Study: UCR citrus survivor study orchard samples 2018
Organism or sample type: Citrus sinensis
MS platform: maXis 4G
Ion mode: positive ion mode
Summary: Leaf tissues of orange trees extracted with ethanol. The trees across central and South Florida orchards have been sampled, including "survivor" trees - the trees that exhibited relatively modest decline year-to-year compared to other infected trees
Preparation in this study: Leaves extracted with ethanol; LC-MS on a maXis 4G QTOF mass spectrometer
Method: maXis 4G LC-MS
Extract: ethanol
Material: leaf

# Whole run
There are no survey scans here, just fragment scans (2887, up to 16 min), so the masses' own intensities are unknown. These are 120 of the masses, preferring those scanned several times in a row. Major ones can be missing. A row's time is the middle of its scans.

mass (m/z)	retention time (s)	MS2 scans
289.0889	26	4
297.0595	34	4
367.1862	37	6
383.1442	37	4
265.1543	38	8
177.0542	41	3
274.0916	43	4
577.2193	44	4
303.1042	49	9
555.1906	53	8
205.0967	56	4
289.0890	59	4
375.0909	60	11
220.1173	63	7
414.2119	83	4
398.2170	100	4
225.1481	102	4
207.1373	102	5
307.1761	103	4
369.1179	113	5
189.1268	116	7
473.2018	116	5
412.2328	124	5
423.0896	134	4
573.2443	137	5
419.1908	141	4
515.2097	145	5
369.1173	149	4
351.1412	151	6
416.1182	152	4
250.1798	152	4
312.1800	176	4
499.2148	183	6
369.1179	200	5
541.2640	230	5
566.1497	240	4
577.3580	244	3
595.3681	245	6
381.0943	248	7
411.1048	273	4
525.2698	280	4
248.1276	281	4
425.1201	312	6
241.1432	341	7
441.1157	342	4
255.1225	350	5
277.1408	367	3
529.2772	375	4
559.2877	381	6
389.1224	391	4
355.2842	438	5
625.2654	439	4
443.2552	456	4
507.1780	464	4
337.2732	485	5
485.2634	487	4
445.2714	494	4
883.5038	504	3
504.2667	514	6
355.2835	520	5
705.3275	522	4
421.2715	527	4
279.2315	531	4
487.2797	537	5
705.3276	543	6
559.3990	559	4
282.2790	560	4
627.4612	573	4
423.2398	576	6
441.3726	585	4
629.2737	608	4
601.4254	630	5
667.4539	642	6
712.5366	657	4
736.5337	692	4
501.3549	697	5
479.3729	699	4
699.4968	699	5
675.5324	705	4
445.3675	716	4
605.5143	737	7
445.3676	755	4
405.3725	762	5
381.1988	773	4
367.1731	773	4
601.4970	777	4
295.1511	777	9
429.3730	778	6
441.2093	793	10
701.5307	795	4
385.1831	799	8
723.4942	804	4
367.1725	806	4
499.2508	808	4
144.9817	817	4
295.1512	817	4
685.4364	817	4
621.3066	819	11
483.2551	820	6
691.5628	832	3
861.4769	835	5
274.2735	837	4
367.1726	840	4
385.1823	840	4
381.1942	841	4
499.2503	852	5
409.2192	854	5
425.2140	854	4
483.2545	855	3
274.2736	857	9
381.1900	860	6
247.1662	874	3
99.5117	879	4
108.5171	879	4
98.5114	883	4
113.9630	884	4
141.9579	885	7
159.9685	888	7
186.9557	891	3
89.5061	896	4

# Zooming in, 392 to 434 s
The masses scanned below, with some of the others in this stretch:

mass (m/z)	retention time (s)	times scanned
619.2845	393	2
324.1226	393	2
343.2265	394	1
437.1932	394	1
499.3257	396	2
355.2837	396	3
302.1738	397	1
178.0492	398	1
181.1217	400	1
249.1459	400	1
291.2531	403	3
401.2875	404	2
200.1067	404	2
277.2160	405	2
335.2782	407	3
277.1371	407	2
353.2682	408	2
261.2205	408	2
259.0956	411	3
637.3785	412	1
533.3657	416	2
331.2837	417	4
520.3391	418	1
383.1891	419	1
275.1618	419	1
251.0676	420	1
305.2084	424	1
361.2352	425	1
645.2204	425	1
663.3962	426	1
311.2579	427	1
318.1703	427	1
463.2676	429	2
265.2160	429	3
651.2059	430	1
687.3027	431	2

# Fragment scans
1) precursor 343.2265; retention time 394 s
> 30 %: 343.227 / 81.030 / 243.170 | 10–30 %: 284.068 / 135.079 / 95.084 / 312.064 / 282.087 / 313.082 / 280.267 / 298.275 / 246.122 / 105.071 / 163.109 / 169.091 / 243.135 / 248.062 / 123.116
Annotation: Ion formula probably C22H31O3+. Some main peaks are unassigned, so the spectrum may be mixed.

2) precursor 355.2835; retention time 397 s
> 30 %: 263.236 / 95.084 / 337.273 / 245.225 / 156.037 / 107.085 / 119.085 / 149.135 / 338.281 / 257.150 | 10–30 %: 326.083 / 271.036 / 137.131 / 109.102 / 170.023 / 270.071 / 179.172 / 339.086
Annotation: Likely the lipid MG 18:2 (C21H38O4, [M+H]+). Some main peaks are unassigned, so the spectrum may be mixed.

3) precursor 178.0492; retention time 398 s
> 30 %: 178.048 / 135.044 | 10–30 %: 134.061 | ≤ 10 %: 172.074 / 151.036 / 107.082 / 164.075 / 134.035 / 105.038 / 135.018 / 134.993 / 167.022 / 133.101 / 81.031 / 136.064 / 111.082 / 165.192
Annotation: Ion formula probably C9H8NO3+.
Assigned peaks: 135.044 C8H7O2+ loss of HNCO; 178.048 C9H8NO3+ precursor

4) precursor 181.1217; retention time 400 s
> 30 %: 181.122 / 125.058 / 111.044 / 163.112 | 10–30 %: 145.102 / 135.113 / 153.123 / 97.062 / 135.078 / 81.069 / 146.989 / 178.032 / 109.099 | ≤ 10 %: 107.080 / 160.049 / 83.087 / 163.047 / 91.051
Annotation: Composition C11H17O2+; not identified further. A better scan would help confirm this.

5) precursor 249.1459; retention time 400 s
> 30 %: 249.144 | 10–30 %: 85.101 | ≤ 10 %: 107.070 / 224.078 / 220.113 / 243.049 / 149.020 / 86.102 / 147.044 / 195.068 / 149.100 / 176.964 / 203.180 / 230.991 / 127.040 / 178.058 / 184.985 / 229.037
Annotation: Composition C13H22NaO3+; not identified further. Another ion of the same compound would help confirm this.

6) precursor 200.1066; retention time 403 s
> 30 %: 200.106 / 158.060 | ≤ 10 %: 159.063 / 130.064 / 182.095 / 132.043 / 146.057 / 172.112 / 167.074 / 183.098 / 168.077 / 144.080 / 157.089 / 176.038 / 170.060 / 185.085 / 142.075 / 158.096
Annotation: Ion C13H14NO+, likely [M+H]+ of C13H13NO; structure open. A better scan would help confirm this.
Possible structures for C13H13NO [M+H]+ (probability): 12% 1,2,3,4-Tetrahydro-acridin-9-ol, Oc1c2c(nc3ccccc13)CCCC2; 12% 3-(3'-Methyl-2'-butenylidene)-2-indolinone, CC(C)=CC=C1C(=O)Nc2ccccc21; 3% 2-(3-methylbut-2-enylidene)-1H-indol-3-one, CC(C)=CC=C1Nc2ccccc2C1=O; 73% not listed
Assigned peaks: 130.064 C9H8N+ loss of C4H6O; 132.043 C8H6NO+ loss of C5H8; 144.080 C10H10N+ loss of C3H4O; 158.060 C10H8NO+ loss of C3H6; 158.096 C11H12N+ loss of C2H2O; 170.060 C11H8NO+ loss of C2H6; 172.112 C12H14N+ loss of CO; 182.095 C13H12N+ loss of H2O; 200.106 C13H14NO+ precursor

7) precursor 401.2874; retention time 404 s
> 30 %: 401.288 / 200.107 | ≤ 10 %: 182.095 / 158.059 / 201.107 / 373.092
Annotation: Ion formula probably C20H42NaO6+. Another ion of the same compound would help confirm this.

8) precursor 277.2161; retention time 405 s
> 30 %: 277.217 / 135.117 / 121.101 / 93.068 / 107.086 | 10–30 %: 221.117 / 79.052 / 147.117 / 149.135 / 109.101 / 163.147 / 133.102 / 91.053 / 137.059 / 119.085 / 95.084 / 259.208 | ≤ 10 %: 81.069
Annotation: Composition C18H29O2+; not identified further.
Assigned peaks: 81.069 C6H9+ loss of C12H20O2; 91.053 C7H7+ loss of C11H22O2; 93.068 C7H9+ loss of C11H20O2; 95.084 C7H11+ loss of C11H18O2; 107.086 C8H11+ loss of C10H18O2; 109.101 C8H13+ loss of C10H16O2; 119.085 C9H11+ loss of C9H18O2; 121.101 C9H13+ loss of C9H16O2; 135.117 C10H15+ loss of C8H14O2; 137.059 C8H9O2+ loss of C10H20; 147.117 C11H15+ loss of C7H14O2; 163.147 C12H19+ loss of C6H10O2; 277.217 C18H29O2+ precursor

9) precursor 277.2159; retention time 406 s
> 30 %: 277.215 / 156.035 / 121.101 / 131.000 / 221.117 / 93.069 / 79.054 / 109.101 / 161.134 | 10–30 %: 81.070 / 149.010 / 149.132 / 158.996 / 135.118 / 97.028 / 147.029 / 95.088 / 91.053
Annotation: Composition C18H29O2+; not identified further.

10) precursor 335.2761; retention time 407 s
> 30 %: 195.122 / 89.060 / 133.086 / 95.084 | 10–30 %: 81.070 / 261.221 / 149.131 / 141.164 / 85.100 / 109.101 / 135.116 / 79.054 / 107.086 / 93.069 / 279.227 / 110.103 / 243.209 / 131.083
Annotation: Ion C18H39O5+, likely [M+H]+ of C18H38O5; structure open. Likely class: Organooxygen compounds. A better scan would help confirm this.
Possible structures for C18H38O5 [M+H]+ (probability): 49% 2-[2-[2-(2-decoxyethoxy)ethoxy]ethoxy]ethanol, CCCCCCCCCCOCCOCCOCCOCCO; 5% 2-[2-[2-[2-(3-methylnonoxy)ethoxy]ethoxy]ethoxy]ethanol, CCCCCCC(C)CCOCCOCCOCCOCCO; 3% 2-[2-[2-[2-(2-methylnonoxy)ethoxy]ethoxy]ethoxy]ethanol, CCCCCCCC(C)COCCOCCOCCOCCO; 43% not listed
Assigned peaks: 79.054 C6H7+; 81.070 C6H9+; 85.100 C6H13+; 93.069 C7H9+; 95.084 C7H11+; 107.086 C8H11+; 109.101 C8H13+; 135.116 C10H15+; 149.131 C11H17+; 195.122 C8H19O5+ loss of C10H20

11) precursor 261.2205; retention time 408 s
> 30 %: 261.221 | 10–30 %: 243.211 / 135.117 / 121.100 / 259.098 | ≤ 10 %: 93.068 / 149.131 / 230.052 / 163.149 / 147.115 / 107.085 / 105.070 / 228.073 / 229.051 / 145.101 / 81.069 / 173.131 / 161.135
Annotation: Composition C18H29O+; not identified further. Possibly formed in the source.
Assigned peaks: 81.069 C6H9+ loss of C12H20O; 105.070 C8H9+ loss of C10H20O; 107.085 C8H11+ loss of C10H18O; 121.100 C9H13+ loss of C9H16O; 135.117 C10H15+ loss of C8H14O; 145.101 C11H13+ loss of C7H16O; 147.115 C11H15+ loss of C7H14O; 149.131 C11H17+ loss of C7H12O; 173.131 C13H17+ loss of C5H12O; 243.211 C18H27+ loss of H2O; 261.221 C18H29O+ precursor

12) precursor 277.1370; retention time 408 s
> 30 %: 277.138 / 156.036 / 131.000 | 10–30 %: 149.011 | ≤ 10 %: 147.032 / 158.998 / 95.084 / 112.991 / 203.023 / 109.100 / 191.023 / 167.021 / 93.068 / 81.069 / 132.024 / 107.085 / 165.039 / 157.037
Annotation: Fragments with one fitting formula: 107.085 C8H11+, 81.069 C6H9+.

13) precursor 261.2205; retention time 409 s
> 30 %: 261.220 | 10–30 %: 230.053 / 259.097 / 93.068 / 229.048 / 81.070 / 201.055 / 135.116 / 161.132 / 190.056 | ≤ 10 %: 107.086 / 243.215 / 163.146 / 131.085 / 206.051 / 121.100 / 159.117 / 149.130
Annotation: Composition C18H29O+; not identified further. A better scan would help confirm this.

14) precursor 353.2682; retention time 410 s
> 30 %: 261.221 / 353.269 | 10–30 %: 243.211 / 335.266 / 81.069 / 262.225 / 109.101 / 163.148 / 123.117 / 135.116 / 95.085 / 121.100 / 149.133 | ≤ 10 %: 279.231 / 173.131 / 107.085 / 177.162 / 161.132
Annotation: Composition C21H37O4+; not identified further.
Assigned peaks: 81.069 C6H9+; 95.085 C7H11+; 107.085 C8H11+; 109.101 C8H13+; 121.100 C9H13+; 123.117 C9H15+; 135.116 C10H15+; 161.132 C12H17+ loss of C9H20O4; 163.148 C12H19+ loss of C9H18O4; 173.131 C13H17+; 177.162 C13H21+ loss of C8H16O4; 243.211 C18H27+; 261.221 C18H29O+ loss of C3H8O3; 279.231 C18H31O2+ loss of C3H6O2; 353.269 C21H37O4+ precursor

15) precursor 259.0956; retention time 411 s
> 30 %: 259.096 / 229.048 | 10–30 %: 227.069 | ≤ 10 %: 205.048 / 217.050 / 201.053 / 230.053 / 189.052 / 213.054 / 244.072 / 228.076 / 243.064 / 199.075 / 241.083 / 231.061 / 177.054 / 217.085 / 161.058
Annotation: Composition C15H15O4+; not identified further.
Assigned peaks: 161.058 C10H9O2+ loss of C5H6O2; 177.054 C10H9O3+ loss of C5H6O; 189.052 C11H9O3+ loss of C4H6O; 199.075 C13H11O2+ loss of C2H4O2; 201.053 C12H9O3+ loss of C3H6O; 205.048 C11H9O4+ loss of C4H6; 213.054 C13H9O3+ loss of C2H6O; 217.050 C12H9O4+ loss of C3H6; 217.085 C13H13O3+ loss of C2H2O; 227.069 C14H11O3+ loss of CH4O; 229.048 C13H9O4+ loss of C2H6; 241.083 C15H13O3+ loss of H2O; 243.064 C14H11O4+ loss of CH4; 244.072 C14H12O4+•; 259.096 C15H15O4+ precursor

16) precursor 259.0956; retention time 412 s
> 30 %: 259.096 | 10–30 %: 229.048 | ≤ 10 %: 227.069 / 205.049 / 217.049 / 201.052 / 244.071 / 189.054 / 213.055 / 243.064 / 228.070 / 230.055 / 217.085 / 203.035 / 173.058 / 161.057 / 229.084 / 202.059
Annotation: Composition C15H15O4+; not identified further.
Assigned peaks: 173.058 C11H9O2+ loss of C4H6O2; 189.054 C11H9O3+ loss of C4H6O; 201.052 C12H9O3+ loss of C3H6O; 205.049 C11H9O4+ loss of C4H6; 213.055 C13H9O3+ loss of C2H6O; 217.049 C12H9O4+ loss of C3H6; 217.085 C13H13O3+ loss of C2H2O; 227.069 C14H11O3+ loss of CH4O; 229.048 C13H9O4+ loss of C2H6; 229.084 C14H13O3+ loss of CH2O; 243.064 C14H11O4+ loss of CH4; 244.071 C14H12O4+•; 259.096 C15H15O4+ precursor

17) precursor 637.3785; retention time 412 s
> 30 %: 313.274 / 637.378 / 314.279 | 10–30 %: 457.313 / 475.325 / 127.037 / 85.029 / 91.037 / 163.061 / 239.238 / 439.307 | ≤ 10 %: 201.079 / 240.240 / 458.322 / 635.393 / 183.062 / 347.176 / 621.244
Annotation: Ion formula probably C31H57O13+.
Assigned peaks: 85.029 C4H5O2+; 127.037 C6H7O3+; 313.274 C19H37O3+; 347.176 C27H23+; 457.313 C25H45O7+ loss of C6H12O6; 475.325 C25H47O8+ loss of C6H10O5; 637.378 C31H57O13+ precursor

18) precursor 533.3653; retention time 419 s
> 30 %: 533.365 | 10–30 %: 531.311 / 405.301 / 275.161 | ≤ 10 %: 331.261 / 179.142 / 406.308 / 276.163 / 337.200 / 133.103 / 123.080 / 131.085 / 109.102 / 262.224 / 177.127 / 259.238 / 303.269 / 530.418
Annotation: Ion formula probably C26H54NaO9+. Another ion of the same compound would help confirm this.

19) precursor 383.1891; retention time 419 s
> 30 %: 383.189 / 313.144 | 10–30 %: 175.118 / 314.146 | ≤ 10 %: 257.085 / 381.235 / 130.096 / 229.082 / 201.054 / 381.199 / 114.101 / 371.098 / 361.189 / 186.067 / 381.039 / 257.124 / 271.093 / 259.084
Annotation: Fragments with one fitting formula: 130.096 C5H12N3O+.

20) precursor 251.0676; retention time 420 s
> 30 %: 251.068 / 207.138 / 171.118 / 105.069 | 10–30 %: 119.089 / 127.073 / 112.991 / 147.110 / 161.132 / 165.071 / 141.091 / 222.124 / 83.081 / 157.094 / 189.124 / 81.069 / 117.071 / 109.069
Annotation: Fragments with one fitting formula: 141.091 C8H13O2+, 105.069 C8H9+, 81.069 C6H9+.

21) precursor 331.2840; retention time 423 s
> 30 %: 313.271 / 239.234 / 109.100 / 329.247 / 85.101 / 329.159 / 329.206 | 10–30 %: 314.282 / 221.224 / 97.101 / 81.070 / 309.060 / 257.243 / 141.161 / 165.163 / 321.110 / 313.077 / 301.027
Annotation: Composition C19H39O4+; not identified further.
Assigned peaks: 81.070 C6H9+; 85.101 C6H13+; 97.101 C7H13+; 109.100 C8H13+; 165.163 C12H21+; 221.224 C16H29+; 239.234 C16H31O+ loss of C3H8O3; 313.271 C19H37O3+ loss of H2O

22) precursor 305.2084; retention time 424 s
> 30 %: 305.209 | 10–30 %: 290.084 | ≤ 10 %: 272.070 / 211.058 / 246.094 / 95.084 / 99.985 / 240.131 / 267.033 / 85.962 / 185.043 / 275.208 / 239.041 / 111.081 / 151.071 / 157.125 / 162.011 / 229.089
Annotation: Ion formula probably C19H29O3+. This spectrum alone may not be enough to confirm it.

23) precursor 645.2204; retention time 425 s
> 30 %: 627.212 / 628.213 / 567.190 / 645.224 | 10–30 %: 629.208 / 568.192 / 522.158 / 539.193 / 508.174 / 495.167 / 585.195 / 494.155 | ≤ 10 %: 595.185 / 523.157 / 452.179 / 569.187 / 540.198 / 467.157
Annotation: Losses from the precursor: C2H4O2 to 585.195. Formula candidates: C38H33N2O8+ 0.20.

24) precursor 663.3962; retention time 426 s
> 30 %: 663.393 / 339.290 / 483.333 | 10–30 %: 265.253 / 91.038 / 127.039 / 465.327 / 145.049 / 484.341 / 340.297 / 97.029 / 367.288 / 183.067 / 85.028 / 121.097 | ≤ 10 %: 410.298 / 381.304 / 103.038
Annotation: Ion formula probably C33H59O13+. A better scan would help confirm this.
Assigned peaks: 85.028 C4H5O2+; 91.038 C3H7O3+; 103.038 C4H7O3+; 127.039 C6H7O3+; 145.049 C6H9O4+; 265.253 C18H33O+; 339.290 C21H39O3+; 410.298 C24H42O5+•; 663.393 C33H59O13+ precursor

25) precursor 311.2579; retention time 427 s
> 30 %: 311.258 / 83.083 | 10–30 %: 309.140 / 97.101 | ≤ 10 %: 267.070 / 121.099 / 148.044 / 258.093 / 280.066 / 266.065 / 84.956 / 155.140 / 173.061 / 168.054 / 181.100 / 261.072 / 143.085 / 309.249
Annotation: Ion formula probably C19H35O3+.

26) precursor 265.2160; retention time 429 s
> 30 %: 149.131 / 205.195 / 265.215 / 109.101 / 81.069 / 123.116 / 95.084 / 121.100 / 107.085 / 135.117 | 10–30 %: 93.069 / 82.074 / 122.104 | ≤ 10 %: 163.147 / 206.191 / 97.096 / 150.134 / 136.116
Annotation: Composition C17H29O2+; not identified further.
Assigned peaks: 81.069 C6H9+ loss of C11H20O2; 93.069 C7H9+ loss of C10H20O2; 95.084 C7H11+ loss of C10H18O2; 107.085 C8H11+ loss of C9H18O2; 109.101 C8H13+ loss of C9H16O2; 121.100 C9H13+ loss of C8H16O2; 123.116 C9H15+ loss of C8H14O2; 135.117 C10H15+ loss of C7H14O2; 149.131 C11H17+ loss of C6H12O2; 163.147 C12H19+ loss of C5H10O2; 205.195 C15H25+ loss of C2H4O2; 265.215 C17H29O2+ precursor

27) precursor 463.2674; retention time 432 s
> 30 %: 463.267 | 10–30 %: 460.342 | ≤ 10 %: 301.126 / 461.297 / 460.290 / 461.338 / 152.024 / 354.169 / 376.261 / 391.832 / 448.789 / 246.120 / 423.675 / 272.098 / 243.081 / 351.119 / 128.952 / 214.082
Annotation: Ion formula probably C24H40NaO7+. A better scan would help confirm this.

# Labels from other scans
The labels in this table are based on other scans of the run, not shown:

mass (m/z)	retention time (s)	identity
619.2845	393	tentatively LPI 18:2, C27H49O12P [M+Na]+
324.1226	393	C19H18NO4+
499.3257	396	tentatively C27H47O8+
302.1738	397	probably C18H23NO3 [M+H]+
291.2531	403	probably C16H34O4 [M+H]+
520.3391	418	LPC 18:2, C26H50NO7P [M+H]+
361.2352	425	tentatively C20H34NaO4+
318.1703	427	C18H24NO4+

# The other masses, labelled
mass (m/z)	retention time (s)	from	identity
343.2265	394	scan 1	tentatively C22H31O3+ (the spectrum may be mixed)
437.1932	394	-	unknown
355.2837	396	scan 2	likely MG 18:2, C21H38O4 [M+H]+ (the spectrum may be mixed)
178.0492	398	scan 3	tentatively C9H8NO3+
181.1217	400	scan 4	probably C11H17O2+
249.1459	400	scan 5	probably C13H22NaO3+
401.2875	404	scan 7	tentatively C20H42NaO6+
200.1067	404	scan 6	probably C13H13NO [M+H]+
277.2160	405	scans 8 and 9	C18H29O2+
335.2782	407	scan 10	probably C18H38O5 [M+H]+
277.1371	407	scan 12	unknown
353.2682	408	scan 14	C21H37O4+
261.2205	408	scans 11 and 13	C18H29O+
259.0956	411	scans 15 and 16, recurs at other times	C15H15O4+ (perhaps background, or a peak's tail)
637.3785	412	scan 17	tentatively C31H57O13+
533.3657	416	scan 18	tentatively C26H54NaO9+
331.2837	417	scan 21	C19H39O4+
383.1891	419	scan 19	unknown
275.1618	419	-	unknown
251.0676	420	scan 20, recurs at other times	unknown (perhaps background, or a peak's tail)
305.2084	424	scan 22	tentatively C19H29O3+
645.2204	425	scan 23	unknown
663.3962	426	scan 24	tentatively C33H59O13+
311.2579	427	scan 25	tentatively C19H35O3+
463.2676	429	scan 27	tentatively C24H40NaO7+
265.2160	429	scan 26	C17H29O2+
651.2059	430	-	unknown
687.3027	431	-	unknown